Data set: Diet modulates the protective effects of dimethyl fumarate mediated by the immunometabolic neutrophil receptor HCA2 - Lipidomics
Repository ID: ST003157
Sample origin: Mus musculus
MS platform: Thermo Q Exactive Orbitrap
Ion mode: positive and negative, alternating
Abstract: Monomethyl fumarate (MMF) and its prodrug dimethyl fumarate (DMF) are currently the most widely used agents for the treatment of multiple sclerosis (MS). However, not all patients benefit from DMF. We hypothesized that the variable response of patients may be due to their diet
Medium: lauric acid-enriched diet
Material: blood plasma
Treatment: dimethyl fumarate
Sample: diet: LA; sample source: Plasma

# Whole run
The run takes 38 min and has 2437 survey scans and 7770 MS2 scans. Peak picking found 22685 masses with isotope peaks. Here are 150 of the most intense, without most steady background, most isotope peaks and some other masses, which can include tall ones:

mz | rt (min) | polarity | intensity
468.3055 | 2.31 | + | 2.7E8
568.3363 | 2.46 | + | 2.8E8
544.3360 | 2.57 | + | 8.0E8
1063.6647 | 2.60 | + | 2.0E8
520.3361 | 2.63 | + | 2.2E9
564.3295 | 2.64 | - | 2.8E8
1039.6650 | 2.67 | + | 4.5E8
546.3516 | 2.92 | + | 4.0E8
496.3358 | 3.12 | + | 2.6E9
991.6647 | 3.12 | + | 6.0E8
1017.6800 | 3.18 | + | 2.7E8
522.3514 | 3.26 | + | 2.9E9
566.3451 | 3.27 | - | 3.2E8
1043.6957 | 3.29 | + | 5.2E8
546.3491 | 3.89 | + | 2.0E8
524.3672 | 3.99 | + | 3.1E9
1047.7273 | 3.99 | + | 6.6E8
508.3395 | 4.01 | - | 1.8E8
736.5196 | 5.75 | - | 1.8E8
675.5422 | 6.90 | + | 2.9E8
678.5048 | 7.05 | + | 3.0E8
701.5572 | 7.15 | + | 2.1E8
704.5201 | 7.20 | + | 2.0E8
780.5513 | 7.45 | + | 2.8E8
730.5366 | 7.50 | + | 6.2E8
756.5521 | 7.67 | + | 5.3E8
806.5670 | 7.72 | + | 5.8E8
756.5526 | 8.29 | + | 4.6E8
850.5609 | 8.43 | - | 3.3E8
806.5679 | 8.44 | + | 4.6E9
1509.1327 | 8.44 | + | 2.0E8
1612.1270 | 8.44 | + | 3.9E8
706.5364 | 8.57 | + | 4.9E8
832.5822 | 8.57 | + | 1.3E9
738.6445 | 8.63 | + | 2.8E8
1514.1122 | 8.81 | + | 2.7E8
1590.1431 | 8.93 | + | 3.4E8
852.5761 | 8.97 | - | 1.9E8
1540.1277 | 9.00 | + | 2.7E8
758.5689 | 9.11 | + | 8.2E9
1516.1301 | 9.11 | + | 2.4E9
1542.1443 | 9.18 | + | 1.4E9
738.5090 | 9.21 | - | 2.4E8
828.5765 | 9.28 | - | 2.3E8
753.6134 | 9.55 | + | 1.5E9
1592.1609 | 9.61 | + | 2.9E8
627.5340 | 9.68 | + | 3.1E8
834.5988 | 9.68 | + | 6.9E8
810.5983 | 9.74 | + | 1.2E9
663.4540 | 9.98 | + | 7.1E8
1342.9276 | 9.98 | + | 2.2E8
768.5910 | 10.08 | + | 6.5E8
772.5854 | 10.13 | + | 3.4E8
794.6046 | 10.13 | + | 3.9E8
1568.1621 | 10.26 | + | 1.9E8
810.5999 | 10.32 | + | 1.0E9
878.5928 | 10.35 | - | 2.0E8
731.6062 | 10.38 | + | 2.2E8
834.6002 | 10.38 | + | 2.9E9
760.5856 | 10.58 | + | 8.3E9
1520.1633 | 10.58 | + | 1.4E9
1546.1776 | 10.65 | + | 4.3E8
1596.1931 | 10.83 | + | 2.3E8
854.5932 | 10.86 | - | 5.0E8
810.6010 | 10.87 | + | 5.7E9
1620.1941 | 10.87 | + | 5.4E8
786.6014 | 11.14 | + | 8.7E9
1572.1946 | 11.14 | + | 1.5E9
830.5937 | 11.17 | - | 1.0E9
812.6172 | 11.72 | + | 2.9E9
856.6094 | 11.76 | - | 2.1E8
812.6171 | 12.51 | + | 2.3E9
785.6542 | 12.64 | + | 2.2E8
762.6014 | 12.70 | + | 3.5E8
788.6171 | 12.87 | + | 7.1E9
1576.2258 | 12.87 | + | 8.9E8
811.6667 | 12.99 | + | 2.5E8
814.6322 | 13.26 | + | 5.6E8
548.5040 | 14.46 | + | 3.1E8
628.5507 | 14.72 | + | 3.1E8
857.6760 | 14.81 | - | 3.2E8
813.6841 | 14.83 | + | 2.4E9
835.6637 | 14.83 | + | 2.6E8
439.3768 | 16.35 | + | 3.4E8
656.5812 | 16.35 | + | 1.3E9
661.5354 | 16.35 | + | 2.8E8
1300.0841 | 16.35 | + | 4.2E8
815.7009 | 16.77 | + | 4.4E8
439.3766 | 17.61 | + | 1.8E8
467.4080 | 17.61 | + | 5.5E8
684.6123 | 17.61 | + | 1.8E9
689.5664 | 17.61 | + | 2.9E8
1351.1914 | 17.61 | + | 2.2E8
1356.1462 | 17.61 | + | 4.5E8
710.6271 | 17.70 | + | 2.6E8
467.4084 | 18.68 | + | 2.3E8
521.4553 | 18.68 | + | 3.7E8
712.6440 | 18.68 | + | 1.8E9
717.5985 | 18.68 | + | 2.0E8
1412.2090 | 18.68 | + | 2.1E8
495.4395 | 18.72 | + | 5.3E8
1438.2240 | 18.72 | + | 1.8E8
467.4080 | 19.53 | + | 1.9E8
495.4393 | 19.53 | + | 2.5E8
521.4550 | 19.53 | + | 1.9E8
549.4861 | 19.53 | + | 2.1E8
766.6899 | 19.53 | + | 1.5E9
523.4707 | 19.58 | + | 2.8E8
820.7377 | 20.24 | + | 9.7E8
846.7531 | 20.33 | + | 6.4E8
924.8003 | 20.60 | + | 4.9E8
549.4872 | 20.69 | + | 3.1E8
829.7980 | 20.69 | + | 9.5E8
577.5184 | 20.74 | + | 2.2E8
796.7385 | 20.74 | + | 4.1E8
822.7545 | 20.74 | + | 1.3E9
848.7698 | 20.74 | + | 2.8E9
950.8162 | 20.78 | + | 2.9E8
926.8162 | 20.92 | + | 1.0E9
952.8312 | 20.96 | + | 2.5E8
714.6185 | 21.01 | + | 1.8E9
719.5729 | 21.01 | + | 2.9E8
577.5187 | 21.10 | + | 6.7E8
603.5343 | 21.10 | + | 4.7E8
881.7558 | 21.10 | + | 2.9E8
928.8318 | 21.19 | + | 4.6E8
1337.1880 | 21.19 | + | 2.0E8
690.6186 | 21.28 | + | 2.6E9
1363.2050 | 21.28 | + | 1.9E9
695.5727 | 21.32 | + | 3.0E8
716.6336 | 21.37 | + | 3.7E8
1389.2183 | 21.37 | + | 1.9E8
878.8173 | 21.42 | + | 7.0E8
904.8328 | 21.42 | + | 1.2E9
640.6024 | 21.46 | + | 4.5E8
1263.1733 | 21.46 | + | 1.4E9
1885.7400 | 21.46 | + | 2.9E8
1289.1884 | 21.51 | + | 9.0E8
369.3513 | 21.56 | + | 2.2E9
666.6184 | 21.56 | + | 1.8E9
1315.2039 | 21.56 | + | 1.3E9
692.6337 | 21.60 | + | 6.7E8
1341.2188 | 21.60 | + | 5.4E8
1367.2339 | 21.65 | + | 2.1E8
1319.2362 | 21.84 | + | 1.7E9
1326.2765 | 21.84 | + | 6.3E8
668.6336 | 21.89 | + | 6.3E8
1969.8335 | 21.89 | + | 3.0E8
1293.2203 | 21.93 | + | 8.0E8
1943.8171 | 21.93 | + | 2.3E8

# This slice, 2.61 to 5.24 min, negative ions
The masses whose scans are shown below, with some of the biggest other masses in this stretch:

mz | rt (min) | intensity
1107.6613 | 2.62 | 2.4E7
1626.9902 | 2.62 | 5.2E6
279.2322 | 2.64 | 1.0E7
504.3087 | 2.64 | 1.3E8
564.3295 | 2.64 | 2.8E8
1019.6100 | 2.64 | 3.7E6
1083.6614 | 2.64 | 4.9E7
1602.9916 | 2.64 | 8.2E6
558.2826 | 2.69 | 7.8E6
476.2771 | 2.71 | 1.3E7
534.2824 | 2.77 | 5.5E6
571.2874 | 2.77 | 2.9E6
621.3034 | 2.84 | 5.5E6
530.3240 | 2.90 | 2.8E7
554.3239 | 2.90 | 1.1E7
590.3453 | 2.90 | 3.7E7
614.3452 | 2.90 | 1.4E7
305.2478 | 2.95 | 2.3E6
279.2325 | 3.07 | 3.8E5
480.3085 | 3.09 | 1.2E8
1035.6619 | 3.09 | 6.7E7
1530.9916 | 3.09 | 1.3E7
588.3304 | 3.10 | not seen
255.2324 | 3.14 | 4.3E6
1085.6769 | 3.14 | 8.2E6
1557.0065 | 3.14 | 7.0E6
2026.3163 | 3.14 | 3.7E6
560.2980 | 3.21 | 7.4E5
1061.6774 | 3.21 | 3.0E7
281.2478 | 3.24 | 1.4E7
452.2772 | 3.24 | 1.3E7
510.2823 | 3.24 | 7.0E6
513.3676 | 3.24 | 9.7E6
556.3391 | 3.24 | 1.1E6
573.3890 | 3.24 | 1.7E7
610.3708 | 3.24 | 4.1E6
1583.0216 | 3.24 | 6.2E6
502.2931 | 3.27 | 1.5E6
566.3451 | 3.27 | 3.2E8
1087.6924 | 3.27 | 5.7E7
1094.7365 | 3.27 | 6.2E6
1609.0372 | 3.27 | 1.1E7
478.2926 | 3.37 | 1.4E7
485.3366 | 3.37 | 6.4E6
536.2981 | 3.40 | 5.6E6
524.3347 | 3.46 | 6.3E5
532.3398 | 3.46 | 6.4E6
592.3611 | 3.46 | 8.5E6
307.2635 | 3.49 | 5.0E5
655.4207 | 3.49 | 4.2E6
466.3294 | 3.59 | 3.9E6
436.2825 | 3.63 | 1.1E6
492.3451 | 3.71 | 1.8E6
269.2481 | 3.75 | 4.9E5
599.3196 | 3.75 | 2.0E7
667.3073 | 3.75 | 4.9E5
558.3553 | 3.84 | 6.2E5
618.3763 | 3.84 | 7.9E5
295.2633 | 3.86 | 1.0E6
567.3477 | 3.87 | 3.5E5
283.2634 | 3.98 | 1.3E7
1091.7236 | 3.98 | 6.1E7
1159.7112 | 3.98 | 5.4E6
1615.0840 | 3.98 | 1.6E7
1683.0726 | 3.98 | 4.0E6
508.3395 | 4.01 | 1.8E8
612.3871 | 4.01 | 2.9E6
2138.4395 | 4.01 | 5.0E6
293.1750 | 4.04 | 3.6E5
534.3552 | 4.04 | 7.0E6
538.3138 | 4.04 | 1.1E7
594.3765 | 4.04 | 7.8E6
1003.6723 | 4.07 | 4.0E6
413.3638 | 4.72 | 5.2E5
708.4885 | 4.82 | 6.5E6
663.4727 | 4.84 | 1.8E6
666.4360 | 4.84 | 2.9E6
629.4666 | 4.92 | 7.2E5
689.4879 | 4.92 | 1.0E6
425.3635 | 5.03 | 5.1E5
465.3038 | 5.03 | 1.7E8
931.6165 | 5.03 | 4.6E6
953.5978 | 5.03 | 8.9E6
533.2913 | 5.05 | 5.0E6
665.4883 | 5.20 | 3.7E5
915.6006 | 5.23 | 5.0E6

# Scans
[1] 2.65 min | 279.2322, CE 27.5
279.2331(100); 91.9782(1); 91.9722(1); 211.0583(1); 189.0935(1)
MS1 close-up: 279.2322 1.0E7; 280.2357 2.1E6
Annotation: Best ion formula, uncertain: C18H31O2-.

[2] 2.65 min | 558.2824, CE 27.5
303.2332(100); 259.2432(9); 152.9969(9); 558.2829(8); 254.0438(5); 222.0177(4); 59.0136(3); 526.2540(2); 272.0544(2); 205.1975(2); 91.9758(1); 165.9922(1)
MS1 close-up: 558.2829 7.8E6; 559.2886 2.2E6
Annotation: Ion C27H45NO9P-, likely [M-H]- of C27H46NO9P; structure open.
Chance of each structure for C27H46NO9P [M-H]-: CCCCCC=CCC=CCC=CCC=CCCCC(=O)OCC(O)COP(=O)(O)OCC(N)C(=O)OC (in silico) (8%) | CCCCCC=CCC=CCC=CCC=CCCCC(=O)OC(CO)COP(=O)(O)OCC(N)C(=O)OC (in silico) (7%) | other (85%)
Peak assignments: 152.9969 = C3H6O5P- | 222.0177 = C6H9NO6P- | 254.0438 = C7H13NO7P- | 259.2432 = C19H31- | 303.2332 = C20H31O2- | 558.2829 = C27H45NO9P- (precursor)

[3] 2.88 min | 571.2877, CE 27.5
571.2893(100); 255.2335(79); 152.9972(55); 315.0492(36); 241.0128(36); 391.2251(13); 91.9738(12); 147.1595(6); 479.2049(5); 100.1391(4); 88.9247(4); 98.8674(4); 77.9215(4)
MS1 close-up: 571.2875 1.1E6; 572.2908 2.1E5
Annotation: Fragments are those of a lysophosphatidylinositol. Mass fits LPI 16:0, C25H49O12P, as [M-H]-. Branching and the place of the chain on the backbone are not determined.
Peak assignments: 152.9972 = C3H6O5P- | 255.2335 = C16H31O2- | 315.0492 = C9H16O10P- | 391.2251 = C19H36O6P- loss of C6H12O6 | 571.2893 = C25H48O12P- (precursor)

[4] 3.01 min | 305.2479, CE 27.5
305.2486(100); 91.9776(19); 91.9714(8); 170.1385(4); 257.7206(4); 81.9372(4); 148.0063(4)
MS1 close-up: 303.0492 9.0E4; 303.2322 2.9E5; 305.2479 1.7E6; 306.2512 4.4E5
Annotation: Composition C20H33O2-; not identified further. Possibly formed in the source.

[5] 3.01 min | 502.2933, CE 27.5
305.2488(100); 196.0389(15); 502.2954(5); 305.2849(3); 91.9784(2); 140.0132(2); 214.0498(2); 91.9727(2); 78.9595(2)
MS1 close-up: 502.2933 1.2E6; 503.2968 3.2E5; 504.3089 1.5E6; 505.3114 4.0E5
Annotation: [M-H]- of LPE 20:3, C25H46NO7P (rule-based lipid annotation). Double-bond position and branching are not determined.
Peak assignments: 196.0389 = C5H11NO5P- | 305.2488 = C20H33O2- loss of C5H12NO5P | 502.2954 = C25H45NO7P- (precursor)

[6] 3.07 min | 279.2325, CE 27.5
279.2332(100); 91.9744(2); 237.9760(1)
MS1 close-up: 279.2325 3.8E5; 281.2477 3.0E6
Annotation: Composition C18H31O2-; not identified further. Possibly formed in the source.

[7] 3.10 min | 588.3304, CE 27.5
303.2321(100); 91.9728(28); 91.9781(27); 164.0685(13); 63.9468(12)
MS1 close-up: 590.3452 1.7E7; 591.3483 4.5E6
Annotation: Composition C27H52NNaO9P-; not identified further. Another ion of the same compound would help confirm this.
Peak assignments: 164.0685 = C7H11NNaO2-

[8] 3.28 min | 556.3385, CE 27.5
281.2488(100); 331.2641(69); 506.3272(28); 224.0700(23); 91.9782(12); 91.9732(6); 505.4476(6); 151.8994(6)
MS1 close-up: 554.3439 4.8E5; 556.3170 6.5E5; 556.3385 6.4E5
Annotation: Composition C29H51NO7P-; not identified further. Likely class: Glycerophospholipids.
Peak assignments: 224.0700 = C7H15NO5P- | 281.2488 = C18H33O2- | 331.2641 = C22H35O2- | 506.3272 = C25H49NO7P- loss of C4H2

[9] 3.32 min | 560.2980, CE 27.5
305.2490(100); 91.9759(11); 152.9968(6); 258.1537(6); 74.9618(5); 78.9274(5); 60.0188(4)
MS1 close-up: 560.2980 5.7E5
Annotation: Tentative formulas, best first: C27H47NO9P-, score 0.51. If right, neutral C27H48NO9P, [M-H]-. If C27H47NO9P-: fragment formulas: 305.2490 C20H33O2-, 152.9968 C3H6O5P-. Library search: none.

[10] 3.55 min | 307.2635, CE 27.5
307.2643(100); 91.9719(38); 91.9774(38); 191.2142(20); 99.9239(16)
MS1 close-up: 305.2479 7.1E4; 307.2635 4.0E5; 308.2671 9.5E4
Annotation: Best ion formula, uncertain: C20H35O2-. Some main peaks are unassigned, so the spectrum may be mixed.

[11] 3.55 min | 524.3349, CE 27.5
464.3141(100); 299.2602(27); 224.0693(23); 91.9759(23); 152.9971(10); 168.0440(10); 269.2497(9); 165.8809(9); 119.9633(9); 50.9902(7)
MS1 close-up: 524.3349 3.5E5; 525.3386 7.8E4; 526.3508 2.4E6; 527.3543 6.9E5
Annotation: Best ion formula, uncertain: C25H51NO8P-.
Peak assignments: 152.9971 = C3H6O5P- | 168.0440 = C4H11NO4P- | 224.0693 = C7H15NO5P- | 269.2497 = C17H33O2- | 299.2602 = C18H35O3- | 464.3141 = C23H47NO6P- loss of C2H4O2

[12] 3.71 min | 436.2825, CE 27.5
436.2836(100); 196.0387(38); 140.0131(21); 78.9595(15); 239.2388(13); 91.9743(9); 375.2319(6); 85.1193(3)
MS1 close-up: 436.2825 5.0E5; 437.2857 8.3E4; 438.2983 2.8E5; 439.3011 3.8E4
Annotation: Composition C21H43NO6P-; not identified further. Likely class: Glycerophospholipids.
Peak assignments: 78.9595 = O3P- | 196.0387 = C5H11NO5P- | 239.2388 = C16H31O- loss of C5H12NO5P | 375.2319 = C19H36O5P- loss of C2H7NO | 436.2836 = C21H43NO6P- (precursor)

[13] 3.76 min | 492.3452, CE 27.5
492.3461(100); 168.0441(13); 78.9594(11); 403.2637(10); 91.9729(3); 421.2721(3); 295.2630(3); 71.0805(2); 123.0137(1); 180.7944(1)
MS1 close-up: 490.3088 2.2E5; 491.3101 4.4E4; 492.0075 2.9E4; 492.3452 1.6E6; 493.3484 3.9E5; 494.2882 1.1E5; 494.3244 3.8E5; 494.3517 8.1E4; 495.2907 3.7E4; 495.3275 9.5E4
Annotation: Ion C25H51NO6P-, likely [M-H]- of C25H52NO6P; structure open.
Chance of each structure for C25H52NO6P [M-H]-: CCCCCCCCC=CCCCCCCCCOCC(O)COP(=O)(O)OCCN(C)C (44%) | other (56%)
Peak assignments: 78.9594 = O3P- | 168.0441 = C4H11NO4P- | 295.2630 = C19H35O2- loss of C6H16NO4P | 403.2637 = C21H40O5P- loss of C4H11NO | 421.2721 = C21H42O6P- loss of C4H9N | 492.3461 = C25H51NO6P- (precursor)

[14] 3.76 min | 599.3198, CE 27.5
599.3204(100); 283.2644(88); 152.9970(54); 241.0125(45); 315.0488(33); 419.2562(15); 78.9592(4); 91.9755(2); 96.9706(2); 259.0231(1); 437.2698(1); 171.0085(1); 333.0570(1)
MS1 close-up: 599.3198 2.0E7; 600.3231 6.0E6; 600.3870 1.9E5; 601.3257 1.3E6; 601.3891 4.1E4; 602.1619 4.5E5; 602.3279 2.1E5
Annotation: Lipid: LPI 18:0 (C27H53O12P, [M-H]-).
Peak assignments: 78.9592 = O3P- | 152.9970 = C3H6O5P- | 241.0125 = C6H10O8P- | 283.2644 = C18H35O2- | 419.2562 = C21H40O6P- loss of C6H12O6 | 599.3204 = C27H52O12P- (precursor)

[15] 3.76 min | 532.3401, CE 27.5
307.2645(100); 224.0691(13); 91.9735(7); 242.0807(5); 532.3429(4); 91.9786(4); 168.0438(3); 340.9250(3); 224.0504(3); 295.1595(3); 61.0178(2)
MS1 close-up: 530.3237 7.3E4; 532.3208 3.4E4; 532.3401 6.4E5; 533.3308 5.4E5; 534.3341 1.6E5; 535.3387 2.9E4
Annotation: Ion C27H51NO7P-, likely [M-H]- of C27H52NO7P; structure open. Likely class: Glycerophospholipids.
Chance of each structure for C27H52NO7P [M-H]-: CCCCCC=CCC=CCCCCCCCCCC(=O)OCC(O)COP(=O)(O)OCCN(C)C (in silico) (20%) | other (80%)
Peak assignments: 224.0691 = C7H15NO5P- | 307.2645 = C20H35O2- | 532.3429 = C27H51NO7P- (precursor)

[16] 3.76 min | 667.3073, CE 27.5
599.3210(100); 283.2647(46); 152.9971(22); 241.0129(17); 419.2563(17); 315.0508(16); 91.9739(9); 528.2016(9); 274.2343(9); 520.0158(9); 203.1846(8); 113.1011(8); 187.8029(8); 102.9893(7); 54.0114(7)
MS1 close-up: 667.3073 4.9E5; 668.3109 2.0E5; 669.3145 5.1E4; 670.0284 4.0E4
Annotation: Appears at about the same time as scan 14, and the two masses fit one molecule, C27H53O12P, as [M-H]- there and [M-H+HCOONa]- here. That would make the ion C28H53NaO14P-.
Peak assignments: 283.2647 = C18H35O2-

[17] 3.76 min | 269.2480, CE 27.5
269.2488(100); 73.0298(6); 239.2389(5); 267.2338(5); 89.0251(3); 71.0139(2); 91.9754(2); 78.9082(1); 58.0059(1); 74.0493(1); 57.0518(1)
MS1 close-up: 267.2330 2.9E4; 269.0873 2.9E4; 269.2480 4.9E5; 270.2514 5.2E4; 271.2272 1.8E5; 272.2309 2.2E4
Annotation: Ion C17H33O2-, likely [M-H]- of C17H34O2; structure open.
Chance of each structure for C17H34O2 [M-H]-: 1-hydroxyheptadecan-2-one, CCCCCCCCCCCCCCCC(=O)CO (18%) | other (82%)
Peak assignments: 71.0139 = C3H3O2- loss of C14H30 | 73.0298 = C3H5O2- loss of C14H28 | 239.2389 = C16H31O- loss of CH2O | 269.2488 = C17H33O2- (precursor)

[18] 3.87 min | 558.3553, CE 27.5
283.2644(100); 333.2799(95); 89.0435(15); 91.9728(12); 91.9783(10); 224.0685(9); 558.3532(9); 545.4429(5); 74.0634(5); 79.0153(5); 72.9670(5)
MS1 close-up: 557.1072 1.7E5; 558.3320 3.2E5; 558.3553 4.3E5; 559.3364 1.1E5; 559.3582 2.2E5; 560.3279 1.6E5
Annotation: Best ion formula, uncertain: C29H53NO7P-. Another ion of the same compound would help confirm this.
Peak assignments: 224.0685 = C7H15NO5P- | 283.2644 = C18H35O2- | 333.2799 = C22H37O2- | 558.3532 = C29H53NO7P- (precursor)

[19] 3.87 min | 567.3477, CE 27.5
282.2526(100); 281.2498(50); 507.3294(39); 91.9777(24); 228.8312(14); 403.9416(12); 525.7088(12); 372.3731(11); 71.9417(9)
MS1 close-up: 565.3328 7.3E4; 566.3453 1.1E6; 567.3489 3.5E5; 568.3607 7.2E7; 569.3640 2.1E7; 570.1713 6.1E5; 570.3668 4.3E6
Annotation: Composition C27H53NO9P-; not identified further. The selected precursor is its M+1 isotope peak.

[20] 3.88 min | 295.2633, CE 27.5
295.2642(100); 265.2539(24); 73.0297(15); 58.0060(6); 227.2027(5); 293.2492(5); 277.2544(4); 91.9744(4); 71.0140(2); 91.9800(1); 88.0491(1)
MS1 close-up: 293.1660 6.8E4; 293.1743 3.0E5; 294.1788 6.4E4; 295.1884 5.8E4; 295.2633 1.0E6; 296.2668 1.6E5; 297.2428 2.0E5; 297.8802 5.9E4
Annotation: Composition C19H35O2-; not identified further.
Peak assignments: 71.0140 = C3H3O2- | 73.0297 = C3H5O2- | 227.2027 = C14H27O2- loss of C5H8 | 265.2539 = C18H33O- loss of CH2O | 277.2544 = C19H33O- loss of H2O | 295.2642 = C19H35O2- (precursor)

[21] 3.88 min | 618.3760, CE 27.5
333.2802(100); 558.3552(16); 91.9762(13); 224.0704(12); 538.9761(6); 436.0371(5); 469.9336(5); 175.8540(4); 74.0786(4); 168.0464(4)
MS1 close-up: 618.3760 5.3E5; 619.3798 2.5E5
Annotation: Lipid: LPC 22:3 (C30H56NO7P, [M+HCOO]-).
Peak assignments: 333.2802 = C22H37O2- | 558.3552 = C29H53NO7P- loss of C2H4O2

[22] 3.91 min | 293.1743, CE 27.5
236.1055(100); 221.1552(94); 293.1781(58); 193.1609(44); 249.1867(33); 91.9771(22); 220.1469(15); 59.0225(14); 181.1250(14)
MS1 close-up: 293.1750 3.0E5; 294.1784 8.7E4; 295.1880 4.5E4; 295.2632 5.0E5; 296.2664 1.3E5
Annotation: [M-H]- of C17H26O4; probably CC(C)(C)C1=CC(O)(CCC(=O)O)C=C(C(C)(C)C)C1=O or a near isomer.
Chance of each structure for C17H26O4 [M-H]-: CC(C)(C)C1=CC(O)(CCC(=O)O)C=C(C(C)(C)C)C1=O (43%) | other (57%)
Peak assignments: 181.1250 = C11H17O2- loss of C6H8O2 | 193.1609 = C13H21O- loss of C4H4O3 | 221.1552 = C14H21O2- loss of C3H4O2 | 249.1867 = C16H25O2- loss of CO2 | 293.1781 = C17H25O4- (precursor)

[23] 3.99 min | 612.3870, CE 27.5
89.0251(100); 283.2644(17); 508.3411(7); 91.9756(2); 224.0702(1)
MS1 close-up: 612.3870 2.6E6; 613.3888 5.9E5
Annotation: Composition C29H59NO10P-; not identified further. Another ion of the same compound would help confirm this.
Peak assignments: 89.0251 = C3H5O3- | 283.2644 = C18H35O2- | 508.3411 = C25H51NO7P- loss of C4H8O3

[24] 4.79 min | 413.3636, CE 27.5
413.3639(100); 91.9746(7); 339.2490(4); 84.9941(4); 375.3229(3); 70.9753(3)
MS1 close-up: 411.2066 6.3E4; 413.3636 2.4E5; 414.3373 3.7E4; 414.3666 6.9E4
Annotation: Best ion formula, uncertain: C25H49O4-.

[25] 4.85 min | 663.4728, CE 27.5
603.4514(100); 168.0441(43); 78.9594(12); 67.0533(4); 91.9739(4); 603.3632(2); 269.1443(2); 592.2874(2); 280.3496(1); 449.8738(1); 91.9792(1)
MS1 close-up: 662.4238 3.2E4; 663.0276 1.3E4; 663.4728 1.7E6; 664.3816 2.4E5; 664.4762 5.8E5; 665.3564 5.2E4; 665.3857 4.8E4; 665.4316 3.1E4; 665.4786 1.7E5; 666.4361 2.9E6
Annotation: Level 3: SM 28:1;O2 | C33H67N2O6P | [M+HCOO]-.
Peak assignments: 78.9594 = O3P- | 168.0441 = C4H11NO4P- | 603.4514 = C32H64N2O6P- loss of C2H4O2

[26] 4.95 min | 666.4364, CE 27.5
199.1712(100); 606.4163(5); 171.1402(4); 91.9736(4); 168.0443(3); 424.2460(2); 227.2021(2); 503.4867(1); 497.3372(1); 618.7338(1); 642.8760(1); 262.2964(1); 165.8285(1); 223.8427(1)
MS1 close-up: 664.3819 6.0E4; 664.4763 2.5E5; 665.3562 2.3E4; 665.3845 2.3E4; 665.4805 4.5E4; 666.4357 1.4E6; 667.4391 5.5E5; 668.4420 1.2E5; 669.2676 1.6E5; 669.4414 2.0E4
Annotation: PC 12:0_12:0, C32H64NO8P, [M+HCOO]-; phosphatidylcholine by its class-specific fragments. Branching and the place of the chain on the backbone are not determined.
Peak assignments: 171.1402 = C10H19O2- | 199.1712 = C12H23O2- | 606.4163 = C31H61NO8P- loss of C2H4O2

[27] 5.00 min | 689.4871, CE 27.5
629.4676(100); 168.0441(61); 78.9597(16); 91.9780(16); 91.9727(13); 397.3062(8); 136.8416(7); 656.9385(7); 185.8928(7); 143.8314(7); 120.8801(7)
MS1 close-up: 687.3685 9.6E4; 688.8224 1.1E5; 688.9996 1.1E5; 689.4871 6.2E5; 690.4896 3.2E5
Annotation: [M+HCOO]- of SM 30:2;O2, C35H69N2O6P (rule-based lipid annotation). Sum composition; the individual chains are not resolved.
Peak assignments: 78.9597 = O3P- | 168.0441 = C4H11NO4P- | 629.4676 = C34H66N2O6P- loss of C2H4O2

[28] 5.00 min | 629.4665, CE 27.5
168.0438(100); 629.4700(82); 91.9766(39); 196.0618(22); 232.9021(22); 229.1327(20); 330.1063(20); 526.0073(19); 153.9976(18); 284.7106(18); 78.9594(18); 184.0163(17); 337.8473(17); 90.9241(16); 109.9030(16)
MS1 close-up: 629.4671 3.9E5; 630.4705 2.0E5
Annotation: Elutes with scan 27, which has this ion among its fragments, so it may be a piece formed before the scan. From this scan alone: Best ion formula, uncertain: C34H66N2O6P-. Another ion of the same compound would help confirm this.

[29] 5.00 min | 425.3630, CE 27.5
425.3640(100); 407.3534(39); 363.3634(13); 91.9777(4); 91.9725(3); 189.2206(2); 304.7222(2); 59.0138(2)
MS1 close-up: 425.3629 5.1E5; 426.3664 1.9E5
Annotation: Composition C26H49O4-; not identified further.
Peak assignments: 59.0138 = C2H3O2- | 363.3634 = C25H47O- loss of CH2O3 | 407.3534 = C26H47O3- loss of H2O | 425.3640 = C26H49O4- (precursor)

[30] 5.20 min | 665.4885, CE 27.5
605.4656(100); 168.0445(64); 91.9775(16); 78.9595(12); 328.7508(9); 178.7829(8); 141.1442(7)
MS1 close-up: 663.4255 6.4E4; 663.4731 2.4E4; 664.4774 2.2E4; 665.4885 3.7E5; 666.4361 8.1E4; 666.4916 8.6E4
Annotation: Lipid: SM 28:0;O2 (C33H69N2O6P, [M+HCOO]-).
Peak assignments: 78.9595 = O3P- | 605.4656 = C32H66N2O6P- loss of C2H4O2

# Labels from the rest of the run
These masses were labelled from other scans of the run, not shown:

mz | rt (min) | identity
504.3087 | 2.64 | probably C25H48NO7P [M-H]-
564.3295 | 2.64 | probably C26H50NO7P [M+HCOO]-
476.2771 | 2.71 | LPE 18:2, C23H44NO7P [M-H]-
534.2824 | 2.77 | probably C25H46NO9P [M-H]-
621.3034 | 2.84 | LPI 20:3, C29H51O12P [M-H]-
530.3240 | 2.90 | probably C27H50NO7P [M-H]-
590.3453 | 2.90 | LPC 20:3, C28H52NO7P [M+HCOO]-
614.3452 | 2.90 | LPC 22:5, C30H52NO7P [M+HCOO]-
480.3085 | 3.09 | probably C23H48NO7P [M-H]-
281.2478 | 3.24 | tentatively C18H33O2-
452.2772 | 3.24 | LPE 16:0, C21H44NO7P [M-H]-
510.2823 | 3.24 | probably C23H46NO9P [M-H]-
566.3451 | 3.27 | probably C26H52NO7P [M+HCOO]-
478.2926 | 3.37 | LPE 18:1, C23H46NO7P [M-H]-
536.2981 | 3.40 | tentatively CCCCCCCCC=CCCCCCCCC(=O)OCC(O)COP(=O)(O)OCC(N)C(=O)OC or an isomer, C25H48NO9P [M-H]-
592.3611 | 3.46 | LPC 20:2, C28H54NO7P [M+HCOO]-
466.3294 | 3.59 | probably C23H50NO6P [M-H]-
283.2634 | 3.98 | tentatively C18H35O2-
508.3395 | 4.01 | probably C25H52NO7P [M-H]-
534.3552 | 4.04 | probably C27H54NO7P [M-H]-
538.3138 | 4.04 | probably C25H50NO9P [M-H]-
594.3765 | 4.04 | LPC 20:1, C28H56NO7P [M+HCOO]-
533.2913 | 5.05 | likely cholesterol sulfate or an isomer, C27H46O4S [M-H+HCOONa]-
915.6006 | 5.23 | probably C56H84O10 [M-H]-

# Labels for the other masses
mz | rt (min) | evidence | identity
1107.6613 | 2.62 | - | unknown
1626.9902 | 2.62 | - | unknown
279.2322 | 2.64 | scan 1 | tentatively C18H31O2-
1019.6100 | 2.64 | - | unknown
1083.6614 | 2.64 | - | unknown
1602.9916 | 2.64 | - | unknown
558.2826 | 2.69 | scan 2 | probably C27H46NO9P [M-H]-
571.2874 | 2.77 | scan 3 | LPI 16:0, C25H49O12P [M-H]-
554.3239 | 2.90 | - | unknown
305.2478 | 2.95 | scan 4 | probably C20H33O2-
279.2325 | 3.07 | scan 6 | probably C18H31O2-
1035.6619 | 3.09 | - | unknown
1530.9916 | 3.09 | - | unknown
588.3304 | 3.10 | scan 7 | probably C27H52NNaO9P- (not in the survey scan, so doubtful)
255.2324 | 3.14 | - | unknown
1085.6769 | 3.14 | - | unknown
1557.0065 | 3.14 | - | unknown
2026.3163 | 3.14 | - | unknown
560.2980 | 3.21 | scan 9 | unknown
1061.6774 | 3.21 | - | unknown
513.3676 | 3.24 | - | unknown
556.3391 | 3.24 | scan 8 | C29H51NO7P-
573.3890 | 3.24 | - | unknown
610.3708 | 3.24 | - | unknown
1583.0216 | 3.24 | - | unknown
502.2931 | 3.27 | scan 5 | LPE 20:3, C25H46NO7P [M-H]-
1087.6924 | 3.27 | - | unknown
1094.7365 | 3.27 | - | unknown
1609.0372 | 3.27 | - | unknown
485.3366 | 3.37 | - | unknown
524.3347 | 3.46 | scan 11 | tentatively C25H51NO8P-
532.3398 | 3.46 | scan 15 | probably C27H52NO7P [M-H]-
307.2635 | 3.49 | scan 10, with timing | C20H35O2-, probably an in-source fragment of the molecule that gives 532.3398 (C27H52NO7P)
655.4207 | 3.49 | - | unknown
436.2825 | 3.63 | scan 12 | C21H43NO6P-
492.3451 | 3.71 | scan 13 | probably C25H52NO6P [M-H]-
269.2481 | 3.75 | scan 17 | probably C17H34O2 [M-H]-
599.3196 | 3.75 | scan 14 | LPI 18:0, C27H53O12P [M-H]-
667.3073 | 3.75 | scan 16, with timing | probably [M-H+HCOONa]- of the molecule that gives 599.3196 (LPI 18:0)
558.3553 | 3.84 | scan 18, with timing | C29H53NO7P-, probably an in-source fragment of the molecule that gives 618.3763 (LPC 22:3)
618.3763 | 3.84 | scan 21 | LPC 22:3, C30H56NO7P [M+HCOO]-
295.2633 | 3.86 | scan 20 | C19H35O2-
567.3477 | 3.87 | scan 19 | perhaps an isotope peak of C27H53NO9P-
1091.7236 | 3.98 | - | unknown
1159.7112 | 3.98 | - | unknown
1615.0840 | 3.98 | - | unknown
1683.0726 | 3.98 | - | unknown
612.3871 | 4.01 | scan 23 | probably C29H59NO10P-
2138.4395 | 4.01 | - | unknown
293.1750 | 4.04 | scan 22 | likely CC(C)(C)C1=CC(O)(CCC(=O)O)C=C(C(C)(C)C)C1=O or an isomer, C17H26O4 [M-H]-, usually a lab contaminant
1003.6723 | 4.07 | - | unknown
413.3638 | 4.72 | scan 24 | tentatively C25H49O4-
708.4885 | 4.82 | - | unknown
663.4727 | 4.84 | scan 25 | SM 28:1;O2, C33H67N2O6P [M+HCOO]-
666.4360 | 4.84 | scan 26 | PC 12:0_12:0, C32H64NO8P [M+HCOO]-
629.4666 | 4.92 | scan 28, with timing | C34H66N2O6P-, probably an in-source fragment of the molecule that gives 689.4879 (SM 30:2;O2)
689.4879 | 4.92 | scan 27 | SM 30:2;O2, C35H69N2O6P [M+HCOO]-
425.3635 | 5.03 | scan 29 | C26H49O4-
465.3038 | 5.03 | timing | probably [M-H]- of the molecule that gives 533.2913 (likely cholesterol sulfate or an isomer)
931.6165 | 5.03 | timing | probably [2M-H]- of the molecule that gives 533.2913 (likely cholesterol sulfate or an isomer)
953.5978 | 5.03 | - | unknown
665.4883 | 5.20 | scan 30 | SM 28:0;O2, C33H69N2O6P [M+HCOO]-

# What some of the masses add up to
- At 3.46 min, 2 masses probably come from one molecule, C27H52NO7P: 532.3398 [M-H]- and 307.2635 fragment.
- At 3.75 min, 2 masses probably come from one molecule, LPI 18:0 (C27H53O12P): 599.3196 [M-H]- and 667.3073 [M-H+HCOONa]-.
- At 3.84 min, 2 masses probably come from one molecule, LPC 22:3 (C30H56NO7P): 618.3763 [M+HCOO]- and 558.3553 fragment.
- At 4.92 min, 2 masses probably come from one molecule, SM 30:2;O2 (C35H69N2O6P): 689.4879 [M+HCOO]- and 629.4666 fragment.
- At 5.05 min, 3 masses probably come from one molecule, likely cholesterol sulfate or an isomer (C27H46O4S): 533.2913 [M-H+HCOONa]-, 465.3038 [M-H]- and 931.6165 [2M-H]-.